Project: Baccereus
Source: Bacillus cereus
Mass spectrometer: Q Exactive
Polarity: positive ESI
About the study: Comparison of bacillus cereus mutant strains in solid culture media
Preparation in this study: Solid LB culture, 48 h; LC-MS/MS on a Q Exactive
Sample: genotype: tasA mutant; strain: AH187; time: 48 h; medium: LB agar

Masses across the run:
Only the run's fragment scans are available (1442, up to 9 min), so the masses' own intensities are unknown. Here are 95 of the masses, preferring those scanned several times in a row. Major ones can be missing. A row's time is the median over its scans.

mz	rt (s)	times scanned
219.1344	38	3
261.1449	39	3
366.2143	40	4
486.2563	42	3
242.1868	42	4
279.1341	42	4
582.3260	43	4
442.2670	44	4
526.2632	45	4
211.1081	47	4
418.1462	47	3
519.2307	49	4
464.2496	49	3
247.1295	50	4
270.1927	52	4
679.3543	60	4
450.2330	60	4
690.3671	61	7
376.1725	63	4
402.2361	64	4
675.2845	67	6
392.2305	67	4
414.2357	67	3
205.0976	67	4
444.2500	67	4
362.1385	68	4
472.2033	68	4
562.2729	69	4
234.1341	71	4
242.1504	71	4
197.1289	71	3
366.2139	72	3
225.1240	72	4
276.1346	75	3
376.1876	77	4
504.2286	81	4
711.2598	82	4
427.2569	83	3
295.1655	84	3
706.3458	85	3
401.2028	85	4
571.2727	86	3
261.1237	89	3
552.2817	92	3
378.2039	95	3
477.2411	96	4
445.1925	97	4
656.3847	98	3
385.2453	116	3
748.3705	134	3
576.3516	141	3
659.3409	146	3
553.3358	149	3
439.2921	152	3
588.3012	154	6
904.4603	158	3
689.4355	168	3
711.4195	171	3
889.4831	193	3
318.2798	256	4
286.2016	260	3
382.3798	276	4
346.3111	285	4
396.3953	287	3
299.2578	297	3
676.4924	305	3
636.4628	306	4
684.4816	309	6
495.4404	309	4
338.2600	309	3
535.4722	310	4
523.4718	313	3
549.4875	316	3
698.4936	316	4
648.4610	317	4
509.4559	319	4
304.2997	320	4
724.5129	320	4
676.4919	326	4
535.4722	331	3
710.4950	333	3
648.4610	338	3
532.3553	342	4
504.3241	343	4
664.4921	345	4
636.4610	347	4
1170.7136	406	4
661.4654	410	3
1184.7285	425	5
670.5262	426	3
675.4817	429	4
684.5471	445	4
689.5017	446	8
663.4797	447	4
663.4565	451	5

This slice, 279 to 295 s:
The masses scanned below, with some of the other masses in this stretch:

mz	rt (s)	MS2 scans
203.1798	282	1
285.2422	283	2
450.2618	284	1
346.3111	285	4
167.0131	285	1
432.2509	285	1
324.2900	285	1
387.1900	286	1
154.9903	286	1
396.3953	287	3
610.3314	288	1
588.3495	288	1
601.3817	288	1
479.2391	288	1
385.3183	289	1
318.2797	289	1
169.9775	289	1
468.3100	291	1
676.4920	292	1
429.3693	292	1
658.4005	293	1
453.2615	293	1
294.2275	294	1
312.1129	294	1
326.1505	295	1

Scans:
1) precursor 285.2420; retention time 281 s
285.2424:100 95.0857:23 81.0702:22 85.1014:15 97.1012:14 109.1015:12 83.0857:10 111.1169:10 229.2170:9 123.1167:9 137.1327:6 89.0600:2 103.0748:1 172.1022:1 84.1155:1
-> A weak lead: MG 14:0, C17H34O4, [M+H-H2O]+. Confidence 0.68.
Peaks: 81.0702: C6H9+; 83.0857: C6H11+; 85.1014: C6H13+; 95.0857: C7H11+; 97.1012: C7H13+; 103.0748: C5H11O2+; 109.1015: C8H13+; 111.1169: C8H15+; 123.1167: C9H15+; 137.1327: C10H17+; 229.2170: C14H29O2+; 285.2424: precursor

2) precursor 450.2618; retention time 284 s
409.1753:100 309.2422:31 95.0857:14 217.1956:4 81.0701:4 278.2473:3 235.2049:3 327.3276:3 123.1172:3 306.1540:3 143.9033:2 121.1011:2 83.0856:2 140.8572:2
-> Lipid: LPE 16:2 (C21H40NO7P, [M+H]+).
Peaks: 81.0701: C6H9+; 95.0857: C7H11+; 217.1956: C16H25+; 309.2422: C19H33O3+

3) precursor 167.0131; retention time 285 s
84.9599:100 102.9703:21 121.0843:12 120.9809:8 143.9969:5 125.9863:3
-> Reads as inorganic or metal-containing ion. Confidence 0.80.

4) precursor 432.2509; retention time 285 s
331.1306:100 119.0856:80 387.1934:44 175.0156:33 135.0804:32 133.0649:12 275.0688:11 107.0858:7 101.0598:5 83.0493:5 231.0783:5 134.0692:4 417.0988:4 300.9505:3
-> Ion formula C21H39NO6P+; adduct and structure open. Another ion of the same compound would help confirm this. Confidence 0.92.
Peaks: 83.0493: C5H7O+; 101.0598: C5H9O2+; 107.0858: C8H11+; 119.0856: C9H11+; 133.0649: C9H9O+; 135.0804: C9H11O+; 175.0156: C6H8O4P+; 231.0783: C10H16O4P+; 275.0688: C11H16O6P+; 331.1306: C15H24O6P+; 387.1934: C19H32O6P+

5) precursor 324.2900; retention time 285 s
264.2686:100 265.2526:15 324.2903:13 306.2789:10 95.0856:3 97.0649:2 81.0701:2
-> Ion formula C20H38NO2+; adduct and structure open. Confidence 1.00.
Peaks: 264.2686: C18H34N+; 265.2526: C18H33O+; 306.2789: C20H36NO+; 324.2903: precursor

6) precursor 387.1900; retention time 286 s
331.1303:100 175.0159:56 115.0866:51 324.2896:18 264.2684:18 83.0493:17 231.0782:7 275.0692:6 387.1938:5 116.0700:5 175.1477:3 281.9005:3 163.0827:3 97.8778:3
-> Ion formula probably C21H27N2O5+. This scan alone may not settle the call. Confidence 0.69.
Peaks: 83.0493: C5H7O+; 115.0866: C5H11N2O+; 116.0700: C5H10NO2+; 331.1303: C17H19N2O5+; 387.1938: precursor

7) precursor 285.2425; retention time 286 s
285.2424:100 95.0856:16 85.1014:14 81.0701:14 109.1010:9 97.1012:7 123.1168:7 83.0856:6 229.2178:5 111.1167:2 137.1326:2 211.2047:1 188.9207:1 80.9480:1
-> Ion formula C17H33O3+; adduct and structure open. Confidence 1.00.
Peaks: 81.0701: C6H9+; 83.0856: C6H11+; 85.1014: C6H13+; 95.0856: C7H11+; 97.1012: C7H13+; 109.1010: C8H13+; 111.1167: C8H15+; 123.1168: C9H15+; 137.1326: C10H17+; 285.2424: precursor

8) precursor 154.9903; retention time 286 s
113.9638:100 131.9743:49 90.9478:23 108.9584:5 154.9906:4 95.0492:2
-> Reads as inorganic or metal-containing ion. Confidence 0.80.

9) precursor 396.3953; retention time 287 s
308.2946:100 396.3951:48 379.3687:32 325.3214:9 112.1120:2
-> Likely formula C24H49N3O ([M+H]+, ion C24H50N3O+). Confidence 1.00.
Peaks: 308.2946: C20H38NO+; 325.3214: C20H41N2O+; 379.3687: C24H47N2O+; 396.3951: precursor

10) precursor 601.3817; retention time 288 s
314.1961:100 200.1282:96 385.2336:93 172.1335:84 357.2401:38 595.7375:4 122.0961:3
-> Ion formula probably C29H53N4O9+. Another ion of the same compound would help confirm this. Confidence 0.55.
Peaks: 172.1335: C9H18NO2+; 200.1282: C10H18NO3+; 314.1961: C16H28NO5+; 357.2401: C18H33N2O5+; 385.2336: C19H33N2O6+

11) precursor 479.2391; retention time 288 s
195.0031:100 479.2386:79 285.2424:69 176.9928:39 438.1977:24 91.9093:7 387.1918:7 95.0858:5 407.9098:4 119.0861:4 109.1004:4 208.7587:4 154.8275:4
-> Probably LPG 14:0, C20H41O9P, as [M+Na]+. Confidence 0.88.
Peaks: 95.0858: C7H11+; 119.0861: C9H11+; 176.9928: C3H7NaO5P+; 195.0031: C3H9NaO6P+; 285.2424: C17H33O3+; 387.1918: C17H33NaO6P+; 479.2386: precursor

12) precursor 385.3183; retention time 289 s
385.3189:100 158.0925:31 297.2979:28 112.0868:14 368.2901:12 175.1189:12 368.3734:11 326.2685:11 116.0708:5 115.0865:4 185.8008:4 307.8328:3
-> Likely formula C20H40N4O3 ([M+H]+, ion C20H41N4O3+). Confidence 0.94.
Structure candidates for C20H40N4O3 [M+H]+, most likely first: C14:0 N-Acyl Arginine, CCCCCCCCCCCCCC(=O)NC(CCCN=C(N)N)C(=O)O 21%; other 79%
Peaks: 112.0868: C5H10N3+; 115.0865: C5H11N2O+; 116.0708: C5H10NO2+; 158.0925: C6H12N3O2+; 175.1189: C6H15N4O2+; 326.2685: C19H36NO3+; 368.2901: C20H38N3O3+; 385.3189: precursor

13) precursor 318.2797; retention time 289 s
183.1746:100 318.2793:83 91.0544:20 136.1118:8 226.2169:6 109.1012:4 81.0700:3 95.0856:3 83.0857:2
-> Ion formula C21H36NO+; adduct and structure open. Confidence 1.00.
Peaks: 91.0544: C7H7+; 136.1118: C9H14N+; 183.1746: C12H23O+; 226.2169: C14H28NO+; 318.2793: precursor

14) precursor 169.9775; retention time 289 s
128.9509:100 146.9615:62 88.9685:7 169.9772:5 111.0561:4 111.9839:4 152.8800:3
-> Reads as inorganic or metal-containing ion. Confidence 0.80.

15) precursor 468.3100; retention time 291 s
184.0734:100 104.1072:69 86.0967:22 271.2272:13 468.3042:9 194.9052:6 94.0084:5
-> Lipid: LPC 14:0 (C22H46NO7P, [M+H]+).
Peaks: 86.0967: C5H12N+; 104.1072: C5H14NO+; 184.0734: C5H15NO4P+; 271.2272: C16H31O3+; 468.3042: precursor

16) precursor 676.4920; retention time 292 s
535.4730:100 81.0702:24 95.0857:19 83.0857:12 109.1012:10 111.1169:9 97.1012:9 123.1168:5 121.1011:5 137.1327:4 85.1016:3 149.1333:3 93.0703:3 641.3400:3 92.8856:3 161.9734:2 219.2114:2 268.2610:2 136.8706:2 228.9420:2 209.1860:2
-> PE 31:1, C36H70NO8P, [M+H]+; phosphatidylethanolamine by its class-specific fragments.
Peaks: 81.0702: C6H9+; 83.0857: C6H11+; 95.0857: C7H11+; 97.1012: C7H13+; 109.1012: C8H13+; 111.1169: C8H15+; 121.1011: C9H13+; 123.1168: C9H15+; 137.1327: C10H17+; 535.4730: C34H63O4+

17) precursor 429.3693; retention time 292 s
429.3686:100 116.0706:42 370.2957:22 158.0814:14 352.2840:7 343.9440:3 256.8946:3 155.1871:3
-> Ion formula probably C24H49N2O4+. Confidence 0.69. Likely class: Carboxylic acids and derivatives.
Peaks: 116.0706: C5H10NO2+; 158.0814: C7H12NO3+; 352.2840: C21H38NO3+; 370.2957: C21H40NO4+; 429.3686: precursor

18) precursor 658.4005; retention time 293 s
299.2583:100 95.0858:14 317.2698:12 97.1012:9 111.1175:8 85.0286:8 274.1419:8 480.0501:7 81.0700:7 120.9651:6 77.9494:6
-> Ion formula probably C30H60NO14+.
Peaks: 81.0700: C6H9+; 85.0286: C4H5O2+; 95.0858: C7H11+; 97.1012: C7H13+; 111.1175: C8H15+; 299.2583: C18H35O3+; 317.2698: C18H37O4+

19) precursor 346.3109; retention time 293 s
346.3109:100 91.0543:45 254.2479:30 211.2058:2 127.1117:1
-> Likely formula C23H40NO ([M]+, ion C23H40NO+). Confidence 0.89.
Structure candidates for C23H40NO [M]+, most likely first: CC(=O)CCCCCCCCCCCC[N+](C)(C)Cc1ccccc1 6%; CCCCCCCCCCCC(=O)CC[N+](C)(C)Cc1ccccc1 (in silico) 4%; CCCCCCCCC(=O)CCCCC[N+](C)(C)Cc1ccccc1 (in silico) 3%; other 87%
Peaks: 91.0543: C7H7+; 211.2058: C14H27O+; 254.2479: C16H32NO+; 346.3109: precursor

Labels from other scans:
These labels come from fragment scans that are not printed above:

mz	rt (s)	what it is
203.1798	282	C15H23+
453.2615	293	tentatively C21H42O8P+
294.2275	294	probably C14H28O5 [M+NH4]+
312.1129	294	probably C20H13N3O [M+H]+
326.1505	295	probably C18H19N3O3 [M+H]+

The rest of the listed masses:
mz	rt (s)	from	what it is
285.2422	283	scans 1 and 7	tentatively MG 14:0, C17H34O4 [M+H-H2O]+
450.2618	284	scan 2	LPE 16:2, C21H40NO7P [M+H]+
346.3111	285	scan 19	probably C23H40NO [M]+
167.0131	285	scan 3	probably an inorganic or metal-containing ion
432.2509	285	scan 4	probably C21H39NO6P+
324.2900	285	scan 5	C20H38NO2+
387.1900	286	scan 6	tentatively C21H27N2O5+
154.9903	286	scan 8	probably an inorganic or metal-containing ion
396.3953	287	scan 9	probably C24H49N3O [M+H]+
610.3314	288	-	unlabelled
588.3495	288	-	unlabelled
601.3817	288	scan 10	tentatively C29H53N4O9+
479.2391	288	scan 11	likely LPG 14:0, C20H41O9P [M+Na]+
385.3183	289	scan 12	probably C20H40N4O3 [M+H]+
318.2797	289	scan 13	C21H36NO+
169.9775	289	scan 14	probably an inorganic or metal-containing ion
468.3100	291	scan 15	LPC 14:0, C22H46NO7P [M+H]+
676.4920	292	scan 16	PE 31:1, C36H70NO8P [M+H]+
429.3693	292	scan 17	tentatively C24H49N2O4+
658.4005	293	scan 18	tentatively C30H60NO14+